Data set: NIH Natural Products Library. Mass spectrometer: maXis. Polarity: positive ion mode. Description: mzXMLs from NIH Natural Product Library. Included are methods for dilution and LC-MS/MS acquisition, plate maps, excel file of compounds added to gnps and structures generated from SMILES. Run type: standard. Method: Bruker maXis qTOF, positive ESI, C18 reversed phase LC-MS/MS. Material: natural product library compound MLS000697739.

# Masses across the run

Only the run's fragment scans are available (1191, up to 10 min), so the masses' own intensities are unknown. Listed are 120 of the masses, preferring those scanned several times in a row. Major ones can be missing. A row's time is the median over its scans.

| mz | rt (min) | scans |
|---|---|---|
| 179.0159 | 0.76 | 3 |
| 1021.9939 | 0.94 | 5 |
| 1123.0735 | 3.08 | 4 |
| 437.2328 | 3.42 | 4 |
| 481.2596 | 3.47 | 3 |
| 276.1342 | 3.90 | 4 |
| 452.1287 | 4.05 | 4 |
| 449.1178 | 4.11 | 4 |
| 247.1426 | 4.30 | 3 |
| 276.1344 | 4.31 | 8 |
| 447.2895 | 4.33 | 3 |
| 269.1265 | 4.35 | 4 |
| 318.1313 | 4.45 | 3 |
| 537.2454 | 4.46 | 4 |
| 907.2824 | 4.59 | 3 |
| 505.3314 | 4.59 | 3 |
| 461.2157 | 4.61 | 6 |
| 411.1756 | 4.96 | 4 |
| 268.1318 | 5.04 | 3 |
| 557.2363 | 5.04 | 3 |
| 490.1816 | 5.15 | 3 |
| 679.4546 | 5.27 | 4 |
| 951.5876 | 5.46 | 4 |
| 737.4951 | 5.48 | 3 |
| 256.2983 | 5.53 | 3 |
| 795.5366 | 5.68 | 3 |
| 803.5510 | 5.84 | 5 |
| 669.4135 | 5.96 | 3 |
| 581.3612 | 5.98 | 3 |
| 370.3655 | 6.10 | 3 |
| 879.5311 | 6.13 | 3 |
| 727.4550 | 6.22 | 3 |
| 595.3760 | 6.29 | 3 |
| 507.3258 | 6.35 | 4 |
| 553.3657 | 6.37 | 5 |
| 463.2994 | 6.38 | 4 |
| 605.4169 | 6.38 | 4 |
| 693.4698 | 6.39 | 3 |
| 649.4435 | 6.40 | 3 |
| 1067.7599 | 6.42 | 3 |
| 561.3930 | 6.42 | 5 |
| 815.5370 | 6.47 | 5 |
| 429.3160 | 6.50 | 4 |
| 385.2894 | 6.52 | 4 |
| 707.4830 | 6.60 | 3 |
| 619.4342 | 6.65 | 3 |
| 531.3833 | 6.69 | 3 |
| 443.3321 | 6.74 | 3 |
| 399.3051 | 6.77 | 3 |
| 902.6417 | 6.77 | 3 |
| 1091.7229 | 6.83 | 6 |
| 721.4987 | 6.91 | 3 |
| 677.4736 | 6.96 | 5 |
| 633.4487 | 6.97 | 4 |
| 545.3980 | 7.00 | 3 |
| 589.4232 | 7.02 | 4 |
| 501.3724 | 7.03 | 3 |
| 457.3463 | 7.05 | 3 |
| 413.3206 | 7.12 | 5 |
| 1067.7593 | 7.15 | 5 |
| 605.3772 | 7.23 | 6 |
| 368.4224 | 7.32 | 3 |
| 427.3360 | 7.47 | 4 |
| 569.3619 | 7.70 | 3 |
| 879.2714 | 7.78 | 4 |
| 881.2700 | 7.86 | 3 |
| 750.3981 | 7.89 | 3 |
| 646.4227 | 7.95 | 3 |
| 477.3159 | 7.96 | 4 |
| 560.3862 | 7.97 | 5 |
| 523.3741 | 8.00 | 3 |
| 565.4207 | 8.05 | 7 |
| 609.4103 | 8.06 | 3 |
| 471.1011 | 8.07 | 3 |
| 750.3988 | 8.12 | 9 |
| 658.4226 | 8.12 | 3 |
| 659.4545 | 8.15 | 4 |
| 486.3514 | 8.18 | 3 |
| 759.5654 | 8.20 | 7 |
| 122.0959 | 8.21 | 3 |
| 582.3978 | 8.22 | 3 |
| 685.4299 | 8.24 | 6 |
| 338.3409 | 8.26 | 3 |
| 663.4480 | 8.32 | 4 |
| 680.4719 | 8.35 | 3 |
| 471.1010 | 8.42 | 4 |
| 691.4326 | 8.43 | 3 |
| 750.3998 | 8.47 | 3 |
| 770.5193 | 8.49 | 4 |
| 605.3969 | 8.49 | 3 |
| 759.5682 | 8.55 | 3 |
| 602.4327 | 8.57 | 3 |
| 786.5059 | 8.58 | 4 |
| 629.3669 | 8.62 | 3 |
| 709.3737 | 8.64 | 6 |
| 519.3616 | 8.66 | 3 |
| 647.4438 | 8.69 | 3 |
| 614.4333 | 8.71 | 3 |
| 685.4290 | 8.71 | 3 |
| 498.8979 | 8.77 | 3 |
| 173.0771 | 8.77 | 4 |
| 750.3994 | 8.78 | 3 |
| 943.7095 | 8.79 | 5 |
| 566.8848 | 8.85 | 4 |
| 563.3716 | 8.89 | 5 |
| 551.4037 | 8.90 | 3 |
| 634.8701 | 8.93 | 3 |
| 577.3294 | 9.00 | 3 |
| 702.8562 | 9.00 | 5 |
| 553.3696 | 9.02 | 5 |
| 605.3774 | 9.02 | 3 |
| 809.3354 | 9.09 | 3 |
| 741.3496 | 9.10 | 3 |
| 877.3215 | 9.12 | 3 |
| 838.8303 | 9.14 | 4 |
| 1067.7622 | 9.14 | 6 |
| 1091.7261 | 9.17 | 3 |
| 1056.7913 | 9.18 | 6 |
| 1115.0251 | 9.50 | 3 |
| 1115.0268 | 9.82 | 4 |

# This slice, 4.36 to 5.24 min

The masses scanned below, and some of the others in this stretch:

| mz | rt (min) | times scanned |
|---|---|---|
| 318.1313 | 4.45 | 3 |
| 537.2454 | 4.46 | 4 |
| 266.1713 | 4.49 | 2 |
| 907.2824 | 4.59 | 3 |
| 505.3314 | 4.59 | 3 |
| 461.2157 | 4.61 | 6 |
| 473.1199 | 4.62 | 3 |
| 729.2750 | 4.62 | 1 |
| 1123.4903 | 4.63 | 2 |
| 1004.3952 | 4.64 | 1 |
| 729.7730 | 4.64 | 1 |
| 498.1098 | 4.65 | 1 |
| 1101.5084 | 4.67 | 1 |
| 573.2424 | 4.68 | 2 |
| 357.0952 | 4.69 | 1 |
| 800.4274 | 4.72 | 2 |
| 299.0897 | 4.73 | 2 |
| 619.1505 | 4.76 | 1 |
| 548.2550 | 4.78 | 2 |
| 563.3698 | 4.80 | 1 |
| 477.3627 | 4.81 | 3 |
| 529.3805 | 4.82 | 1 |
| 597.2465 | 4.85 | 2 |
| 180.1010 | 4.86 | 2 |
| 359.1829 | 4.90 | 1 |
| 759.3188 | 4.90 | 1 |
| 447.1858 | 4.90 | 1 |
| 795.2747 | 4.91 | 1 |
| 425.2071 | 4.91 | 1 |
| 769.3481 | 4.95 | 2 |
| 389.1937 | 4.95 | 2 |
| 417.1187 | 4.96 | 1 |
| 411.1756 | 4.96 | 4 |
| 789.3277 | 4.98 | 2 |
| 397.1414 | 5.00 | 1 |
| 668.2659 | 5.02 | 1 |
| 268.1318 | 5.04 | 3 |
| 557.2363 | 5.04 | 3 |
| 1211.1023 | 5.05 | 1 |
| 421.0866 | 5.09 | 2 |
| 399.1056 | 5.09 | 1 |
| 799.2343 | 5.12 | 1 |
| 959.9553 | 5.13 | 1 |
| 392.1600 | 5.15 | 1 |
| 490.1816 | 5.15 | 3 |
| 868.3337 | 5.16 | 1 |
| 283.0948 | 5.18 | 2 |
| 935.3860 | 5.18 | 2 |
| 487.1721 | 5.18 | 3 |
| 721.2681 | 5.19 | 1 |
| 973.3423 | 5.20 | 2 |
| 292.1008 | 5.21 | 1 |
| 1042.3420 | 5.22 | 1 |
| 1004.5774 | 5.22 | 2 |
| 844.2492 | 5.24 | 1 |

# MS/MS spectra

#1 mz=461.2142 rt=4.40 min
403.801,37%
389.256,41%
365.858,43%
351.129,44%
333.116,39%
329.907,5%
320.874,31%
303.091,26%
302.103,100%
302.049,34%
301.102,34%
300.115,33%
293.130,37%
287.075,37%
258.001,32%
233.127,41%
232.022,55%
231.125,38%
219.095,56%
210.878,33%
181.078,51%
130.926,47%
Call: Not annotated.

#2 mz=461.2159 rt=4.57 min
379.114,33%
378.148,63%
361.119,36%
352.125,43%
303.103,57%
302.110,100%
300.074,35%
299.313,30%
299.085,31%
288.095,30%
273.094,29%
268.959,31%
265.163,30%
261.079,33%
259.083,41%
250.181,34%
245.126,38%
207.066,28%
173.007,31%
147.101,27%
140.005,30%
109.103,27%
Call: Small ions: 109.103 C8H13+.

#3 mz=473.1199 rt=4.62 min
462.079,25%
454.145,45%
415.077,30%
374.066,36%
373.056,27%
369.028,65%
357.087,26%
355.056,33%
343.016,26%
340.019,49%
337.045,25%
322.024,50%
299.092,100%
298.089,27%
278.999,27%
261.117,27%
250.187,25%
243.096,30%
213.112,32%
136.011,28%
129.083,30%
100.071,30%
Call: Candidate ion formulas, none certain: C14H27N4O10P2+ 0.10.

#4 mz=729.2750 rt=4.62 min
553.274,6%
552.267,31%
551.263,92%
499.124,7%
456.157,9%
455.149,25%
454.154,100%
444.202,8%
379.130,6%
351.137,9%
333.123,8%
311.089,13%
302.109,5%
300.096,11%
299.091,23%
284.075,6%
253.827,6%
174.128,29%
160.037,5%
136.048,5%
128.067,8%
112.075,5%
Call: Candidate ion formulas, none certain: C38H41N4O11+ 0.19.

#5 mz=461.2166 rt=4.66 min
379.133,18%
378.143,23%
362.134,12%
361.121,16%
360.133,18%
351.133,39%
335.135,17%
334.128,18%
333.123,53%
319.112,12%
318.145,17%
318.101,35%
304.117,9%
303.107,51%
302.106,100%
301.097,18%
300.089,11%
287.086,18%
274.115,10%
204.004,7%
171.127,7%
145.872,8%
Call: Candidate ion formulas, none certain: C26H29N4O4+ 0.10.

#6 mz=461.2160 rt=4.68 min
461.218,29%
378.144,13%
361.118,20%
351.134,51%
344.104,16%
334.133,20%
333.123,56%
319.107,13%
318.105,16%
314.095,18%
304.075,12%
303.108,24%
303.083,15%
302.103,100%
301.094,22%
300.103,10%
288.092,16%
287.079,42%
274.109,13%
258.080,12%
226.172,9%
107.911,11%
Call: Unknown.

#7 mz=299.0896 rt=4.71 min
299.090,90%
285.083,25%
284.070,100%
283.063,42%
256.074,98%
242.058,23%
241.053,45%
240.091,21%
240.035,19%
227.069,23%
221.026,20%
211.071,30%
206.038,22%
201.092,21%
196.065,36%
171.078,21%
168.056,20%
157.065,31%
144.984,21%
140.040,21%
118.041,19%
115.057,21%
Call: Composition C17H15O5+; not identified further. Confidence 0.97.
Peak assignments: 299.090: C17H15O5+ (precursor); 283.063: C16H11O5+ loss of CH4; 241.053: C14H9O4+ loss of C3H6O; 227.069: C14H11O3+ loss of C3H4O2; 201.092: C13H13O2+ loss of C4H2O3; 157.065: C11H9O+ loss of C6H6O4

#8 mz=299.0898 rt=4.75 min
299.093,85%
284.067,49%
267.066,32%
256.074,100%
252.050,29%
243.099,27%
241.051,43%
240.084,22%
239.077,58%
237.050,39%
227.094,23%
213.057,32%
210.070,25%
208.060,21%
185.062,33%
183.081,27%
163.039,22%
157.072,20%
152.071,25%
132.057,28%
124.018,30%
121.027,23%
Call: Ion C17H15O5+, likely [M+H]+ of C17H14O5; structure open. Confidence 0.79.
Peak assignments: 299.093: C17H15O5+ (precursor); 267.066: C16H11O4+ loss of CH4O; 241.051: C14H9O4+ loss of C3H6O; 213.057: C13H9O3+ loss of C4H6O2; 185.062: C12H9O2+ loss of C5H6O3; 183.081: C13H11O+ loss of C4H4O4; 163.039: C9H7O3+ loss of C8H8O2

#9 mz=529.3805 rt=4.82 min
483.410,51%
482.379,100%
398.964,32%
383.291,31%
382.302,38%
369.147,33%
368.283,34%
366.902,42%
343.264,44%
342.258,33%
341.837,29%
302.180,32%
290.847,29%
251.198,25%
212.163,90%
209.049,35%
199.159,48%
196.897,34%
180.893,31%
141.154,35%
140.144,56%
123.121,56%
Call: Small ions: 140.144 C9H18N+.

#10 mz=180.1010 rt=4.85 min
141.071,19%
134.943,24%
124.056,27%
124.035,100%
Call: Best ion formula, uncertain: C10H14NO2+. Much of the strong signal is not assigned to this ion.

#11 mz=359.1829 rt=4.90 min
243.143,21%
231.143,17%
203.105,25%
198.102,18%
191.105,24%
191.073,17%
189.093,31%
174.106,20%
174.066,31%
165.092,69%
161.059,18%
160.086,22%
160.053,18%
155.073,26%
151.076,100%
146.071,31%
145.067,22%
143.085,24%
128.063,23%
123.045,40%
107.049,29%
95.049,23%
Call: Tentatively C=CCC12CC(OC)C(=O)C=C1OC(c1ccc(OC)c(OC)c1)C2C (C21H26O5, [M+H]+). Confidence 0.50.
Peak assignments: 191.105: C12H15O2+ loss of C9H12O3; 191.073: C11H11O3+ loss of C10H16O2; 189.093: C12H13O2+ loss of C9H14O3; 165.092: C10H13O2+ loss of C11H14O3; 161.059: C10H9O2+ loss of C11H18O3; 151.076: C9H11O2+; 145.067: C10H9O+; 143.085: C11H11+; 123.045: C7H7O2+; 107.049: C7H7O+; 95.049: C6H7O+
Ranked candidates for C21H26O5 [M+H]+: C=CCC12CC(OC)C(=O)C=C1OC(c1ccc(OC)c(OC)c1)C2C (0.50); Kadsurenin C, C=CCC1=CC2(OC)C(C)C(c3ccc(OC)c(OC)c3)C(C1=O)C2O (0.11); C=CCC12C=C(OC)C(O)C(C1=O)C(c1ccc(OC)c(OC)c1)C2C (0.03); something else (0.36)

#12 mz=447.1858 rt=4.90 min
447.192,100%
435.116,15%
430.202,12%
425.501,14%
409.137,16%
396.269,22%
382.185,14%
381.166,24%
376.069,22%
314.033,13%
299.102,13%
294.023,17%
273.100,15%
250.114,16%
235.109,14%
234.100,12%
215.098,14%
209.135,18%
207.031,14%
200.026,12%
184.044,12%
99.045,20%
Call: Ion C24H28N2NaO5+, likely [M+Na]+ of C24H28N2O5; structure open. This ion alone may not settle the call. Confidence 0.80.
Peak assignments: 447.192: C24H28N2NaO5+ (precursor); 381.166: C21H26NaO5+ loss of C3H2N2; 273.100: C16H14N2NaO+ loss of C8H14O4; 209.135: C16H17+; 207.031: C10H7O5+; 99.045: C5H7O2+

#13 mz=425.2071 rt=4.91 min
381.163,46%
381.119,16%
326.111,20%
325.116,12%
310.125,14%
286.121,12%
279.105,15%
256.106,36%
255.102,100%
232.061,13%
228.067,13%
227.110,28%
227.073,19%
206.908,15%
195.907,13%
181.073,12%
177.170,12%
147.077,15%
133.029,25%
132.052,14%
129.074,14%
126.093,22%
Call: Comes out with scan 12, and the two masses fit one molecule, C24H28N2O5, as [M+Na]+ there and [M+H]+ here. The ion is then C24H29N2O5+.
Peak assignments: 325.116: C18H17N2O4+ loss of C6H12O; 310.125: C22H16NO+; 255.102: C16H15O3+ loss of C8H14N2O2; 232.061: C12H10NO4+ loss of C12H19NO; 228.067: C13H10NO3+ loss of C11H19NO2; 227.110: C15H15O2+ loss of C9H14N2O3; 147.077: C5H11N2O3+; 133.029: C8H5O2+; 126.093: C7H12NO+
Ranked candidates for C24H28N2O5 [M+H]+: Cc1oc2c(C)c3oc(=O)c(CC(=O)NCCCN4CCCC4=O)c(C)c3cc2c1C (0.14); Cc1oc2c(c(C)cc3oc(=O)c(CC(=O)NCCCN4CCCC4=O)c(C)c32)c1C (0.11); Cc1oc2cc3oc(=O)c(CCC(=O)NCCCN4CCCC4=O)c(C)c3cc2c1C (0.03); something else (0.72)

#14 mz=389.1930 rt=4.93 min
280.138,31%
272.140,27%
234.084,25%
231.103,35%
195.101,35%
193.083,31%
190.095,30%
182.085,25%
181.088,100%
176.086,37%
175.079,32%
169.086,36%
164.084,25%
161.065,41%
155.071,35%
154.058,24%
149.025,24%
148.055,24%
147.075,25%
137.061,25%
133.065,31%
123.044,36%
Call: Best ion formula, uncertain: C22H29O6+. A better scan would help confirm this. Much of the strong signal is not assigned to this ion.

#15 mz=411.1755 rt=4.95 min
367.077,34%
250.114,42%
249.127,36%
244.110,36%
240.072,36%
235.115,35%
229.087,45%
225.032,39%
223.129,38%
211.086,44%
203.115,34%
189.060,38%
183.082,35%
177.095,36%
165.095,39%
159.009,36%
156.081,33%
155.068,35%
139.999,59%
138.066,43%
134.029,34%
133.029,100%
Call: Best ion formula, uncertain: C22H28NaO6+. This ion alone may not settle the call. Much of the strong signal is not assigned to this ion.

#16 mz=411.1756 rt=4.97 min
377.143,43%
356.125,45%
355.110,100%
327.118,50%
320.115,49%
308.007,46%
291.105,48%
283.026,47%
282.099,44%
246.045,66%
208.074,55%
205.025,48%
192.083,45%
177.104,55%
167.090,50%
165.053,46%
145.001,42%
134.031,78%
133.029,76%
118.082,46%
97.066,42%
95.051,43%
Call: Best ion formula, uncertain: C22H28NaO6+. This ion alone may not settle the call. Much of the strong signal is not assigned to this ion.

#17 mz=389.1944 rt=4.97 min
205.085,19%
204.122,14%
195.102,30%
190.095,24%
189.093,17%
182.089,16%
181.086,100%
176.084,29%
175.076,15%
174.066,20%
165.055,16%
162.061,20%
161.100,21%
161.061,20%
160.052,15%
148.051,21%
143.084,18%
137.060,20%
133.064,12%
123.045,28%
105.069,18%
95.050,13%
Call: Ion C22H29O6+, likely [M+H]+ of C22H28O6; structure open. Confidence 0.79.
Peak assignments: 205.085: C12H13O3+ loss of C10H16O3; 195.102: C11H15O3+ loss of C11H14O3; 189.093: C12H13O2+; 181.086: C10H13O3+; 175.076: C11H11O2+; 165.055: C9H9O3+; 161.061: C10H9O2+; 137.060: C8H9O2+; 133.064: C9H9O+; 123.045: C7H7O2+; 105.069: C8H9+; 95.050: C6H7O+
Ranked candidates for C22H28O6 [M+H]+: Pellucidin A, COc1cc(OC)c(C2CCC2c2cc(OC)c(OC)cc2OC)cc1OC (0.10); CCCC12C=C(OC)C(=O)C=C1OC(c1cc(OC)c(OC)c(OC)c1)C2C (0.04); C=CCC12CC(OC)C(=O)C=C1OC(c1cc(OC)c(OC)c(OC)c1)C2C (0.03); something else (0.83)

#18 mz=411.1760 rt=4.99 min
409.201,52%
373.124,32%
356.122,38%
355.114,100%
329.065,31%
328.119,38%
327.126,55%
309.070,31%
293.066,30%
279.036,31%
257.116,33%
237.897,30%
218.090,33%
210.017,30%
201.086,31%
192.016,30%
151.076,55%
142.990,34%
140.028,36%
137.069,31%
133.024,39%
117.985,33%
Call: Elutes with scan 17, and the two masses fit one molecule, C22H28O6, as [M+H]+ there and [M+Na]+ here. That would make the ion C22H28NaO6+.

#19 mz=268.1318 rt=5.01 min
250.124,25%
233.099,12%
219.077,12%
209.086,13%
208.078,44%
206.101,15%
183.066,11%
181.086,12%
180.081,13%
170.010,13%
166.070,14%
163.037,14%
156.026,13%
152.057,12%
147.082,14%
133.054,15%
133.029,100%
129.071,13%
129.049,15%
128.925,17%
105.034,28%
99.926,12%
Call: Ion C17H18NO2+, likely [M+H]+ of C17H17NO2; structure open. Confidence 0.82.
Peak assignments: 250.124: C17H16NO+ loss of H2O; 233.099: C17H13O+ loss of H2O + NH3; 208.078: C14H10NO+ loss of C3H8O; 180.081: C13H10N+ loss of C4H8O2; 147.082: C10H11O+ loss of C7H7NO; 133.029: C8H5O2+ loss of C9H13N; 129.071: C10H9+ loss of C7H9NO2; 105.034: C7H5O+ loss of C10H13NO
Ranked candidates for C17H17NO2 [M+H]+: 6-Azaequilenin, CC12CCc3c(cnc4cc(O)ccc34)C1CCC2=O (0.10); 3-hydroxy-2-(3-propan-2-ylphenyl)-3H-isoindol-1-one, CC(C)c1cccc(N2C(=O)c3ccccc3C2O)c1 (0.08); something else (0.82)

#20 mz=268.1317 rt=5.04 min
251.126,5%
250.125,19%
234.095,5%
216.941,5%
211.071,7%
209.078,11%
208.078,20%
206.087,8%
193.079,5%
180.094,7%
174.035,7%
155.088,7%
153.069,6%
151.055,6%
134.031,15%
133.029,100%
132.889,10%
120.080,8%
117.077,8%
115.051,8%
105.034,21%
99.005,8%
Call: Best ion formula, uncertain: C17H18NO2+. Confidence 0.60.
Peak assignments: 250.125: C17H16NO+ loss of H2O; 208.078: C14H10NO+ loss of C3H8O; 153.069: C12H9+ loss of C5H9NO2; 151.055: C12H7+ loss of C5H11NO2; 133.029: C8H5O2+ loss of C9H13N; 120.080: C8H10N+ loss of C9H8O2; 105.034: C7H5O+ loss of C10H13NO

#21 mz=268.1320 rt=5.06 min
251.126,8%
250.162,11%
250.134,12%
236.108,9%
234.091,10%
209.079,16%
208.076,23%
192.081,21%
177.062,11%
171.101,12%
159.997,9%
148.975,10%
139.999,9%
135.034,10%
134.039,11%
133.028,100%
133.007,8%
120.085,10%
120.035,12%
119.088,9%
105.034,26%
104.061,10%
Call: Best ion formula, uncertain: C17H18NO2+. Confidence 0.60.
Peak assignments: 236.108: C16H14NO+ loss of CH4O; 234.091: C16H12NO+; 208.076: C14H10NO+ loss of C3H8O; 192.081: C14H10N+ loss of C3H8O2; 133.028: C8H5O2+ loss of C9H13N; 105.034: C7H5O+ loss of C10H13NO

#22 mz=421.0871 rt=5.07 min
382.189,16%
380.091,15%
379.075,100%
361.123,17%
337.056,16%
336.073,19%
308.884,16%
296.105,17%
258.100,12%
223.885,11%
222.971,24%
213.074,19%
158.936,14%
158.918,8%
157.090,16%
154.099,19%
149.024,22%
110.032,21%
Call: Candidate ion formulas, none certain: C19H21N2O5S2+ 0.16.

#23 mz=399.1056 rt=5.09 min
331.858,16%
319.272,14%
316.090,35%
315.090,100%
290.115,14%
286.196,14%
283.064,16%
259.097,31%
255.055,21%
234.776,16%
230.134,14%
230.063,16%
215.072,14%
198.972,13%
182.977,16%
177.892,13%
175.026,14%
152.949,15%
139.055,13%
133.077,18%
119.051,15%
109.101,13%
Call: Unassigned.

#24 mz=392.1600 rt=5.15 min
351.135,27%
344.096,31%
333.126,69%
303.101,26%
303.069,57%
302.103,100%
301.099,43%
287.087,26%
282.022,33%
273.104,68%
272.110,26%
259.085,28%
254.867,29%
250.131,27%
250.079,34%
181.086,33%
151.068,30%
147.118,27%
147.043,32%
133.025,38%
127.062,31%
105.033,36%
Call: Candidate ion formulas, none certain: C22H22N3O4+ 0.25. Neutral losses: C3H9NO2 to 301.099.

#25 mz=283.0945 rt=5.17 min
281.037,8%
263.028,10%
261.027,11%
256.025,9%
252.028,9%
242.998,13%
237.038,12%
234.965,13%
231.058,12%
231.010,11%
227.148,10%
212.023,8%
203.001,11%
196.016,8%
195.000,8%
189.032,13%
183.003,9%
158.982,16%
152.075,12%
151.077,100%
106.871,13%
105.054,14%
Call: Best ion formula, uncertain: C17H15O4+. This ion alone may not settle the call. Much of the strong signal is not assigned to this ion.

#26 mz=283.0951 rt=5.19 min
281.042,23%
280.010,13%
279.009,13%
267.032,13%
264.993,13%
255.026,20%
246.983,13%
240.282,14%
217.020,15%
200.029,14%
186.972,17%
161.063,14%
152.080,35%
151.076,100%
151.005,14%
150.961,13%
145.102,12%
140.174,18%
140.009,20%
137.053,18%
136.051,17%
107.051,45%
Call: Best ion formula, uncertain: C17H15O4+. Much of the strong signal is not assigned to this ion.

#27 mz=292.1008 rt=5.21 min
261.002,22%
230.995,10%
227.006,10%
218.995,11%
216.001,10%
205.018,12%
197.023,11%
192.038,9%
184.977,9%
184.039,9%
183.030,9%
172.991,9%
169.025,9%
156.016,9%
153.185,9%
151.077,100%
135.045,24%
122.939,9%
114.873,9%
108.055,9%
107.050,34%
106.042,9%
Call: Best ion formula, uncertain: C15H18NO3S+. Confidence 0.51.
Peak assignments: 184.039: C11H6NO2+; 151.077: C9H11O2+ loss of C6H7NOS; 135.045: C8H7O2+ loss of C7H11NOS; 107.050: C7H7O+ loss of C8H11NO2S

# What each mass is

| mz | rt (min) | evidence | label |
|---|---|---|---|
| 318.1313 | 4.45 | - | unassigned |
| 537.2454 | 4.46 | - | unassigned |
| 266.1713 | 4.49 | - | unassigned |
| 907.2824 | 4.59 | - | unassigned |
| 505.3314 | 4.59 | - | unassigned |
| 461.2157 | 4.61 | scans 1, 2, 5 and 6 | unassigned |
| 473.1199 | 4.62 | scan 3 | unassigned |
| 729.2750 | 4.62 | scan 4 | unassigned |
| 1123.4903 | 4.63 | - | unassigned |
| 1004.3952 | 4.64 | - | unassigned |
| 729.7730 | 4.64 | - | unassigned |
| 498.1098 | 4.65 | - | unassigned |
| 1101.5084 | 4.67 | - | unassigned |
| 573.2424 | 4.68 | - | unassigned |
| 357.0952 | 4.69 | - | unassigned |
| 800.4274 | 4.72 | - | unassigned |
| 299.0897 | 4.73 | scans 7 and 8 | probably C17H14O5 [M+H]+ |
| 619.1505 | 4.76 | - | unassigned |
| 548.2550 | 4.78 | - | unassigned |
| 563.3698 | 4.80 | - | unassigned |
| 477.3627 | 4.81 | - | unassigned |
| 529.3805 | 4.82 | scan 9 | unassigned |
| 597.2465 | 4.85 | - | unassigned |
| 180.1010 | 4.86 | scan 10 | tentatively C10H14NO2+ (the spectrum may be mixed) |
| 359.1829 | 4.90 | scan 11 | tentatively C=CCC12CC(OC)C(=O)C=C1OC(c1ccc(OC)c(OC)c1)C2C, C21H26O5 [M+H]+ |
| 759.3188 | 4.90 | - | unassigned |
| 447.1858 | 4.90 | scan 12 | probably C24H28N2O5 [M+Na]+ |
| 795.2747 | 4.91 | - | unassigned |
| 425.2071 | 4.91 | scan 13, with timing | probably [M+H]+ of the molecule that gives 447.1858 (C24H28N2O5) |
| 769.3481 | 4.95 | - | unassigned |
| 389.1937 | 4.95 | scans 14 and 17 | probably C22H28O6 [M+H]+ |
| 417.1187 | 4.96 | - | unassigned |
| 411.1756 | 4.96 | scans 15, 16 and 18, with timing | probably [M+Na]+ of the molecule that gives 389.1937 (C22H28O6) |
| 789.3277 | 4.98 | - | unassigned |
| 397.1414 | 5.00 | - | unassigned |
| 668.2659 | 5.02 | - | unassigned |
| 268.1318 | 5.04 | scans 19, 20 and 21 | probably C17H17NO2 [M+H]+ |
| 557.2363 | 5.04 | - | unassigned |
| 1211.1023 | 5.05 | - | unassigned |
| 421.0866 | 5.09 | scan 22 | unassigned |
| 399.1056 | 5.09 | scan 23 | unassigned |
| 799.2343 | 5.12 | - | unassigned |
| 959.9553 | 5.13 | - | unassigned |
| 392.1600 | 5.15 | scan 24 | unassigned |
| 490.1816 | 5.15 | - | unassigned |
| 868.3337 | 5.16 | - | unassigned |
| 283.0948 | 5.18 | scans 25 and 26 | tentatively C17H15O4+ (the spectrum may be mixed) |
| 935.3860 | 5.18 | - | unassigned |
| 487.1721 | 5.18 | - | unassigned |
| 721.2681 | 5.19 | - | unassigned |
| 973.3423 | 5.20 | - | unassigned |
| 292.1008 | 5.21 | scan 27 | tentatively C15H18NO3S+ |
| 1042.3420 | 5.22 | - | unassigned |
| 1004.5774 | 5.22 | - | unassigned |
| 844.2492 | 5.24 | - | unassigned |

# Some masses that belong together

- At 4.90 min, 2 masses probably come from one molecule, C24H28N2O5: 447.1858 [M+Na]+ and 425.2071 [M+H]+.
- At 4.95 min, 2 masses probably come from one molecule, C22H28O6: 389.1937 [M+H]+ and 411.1756 [M+Na]+.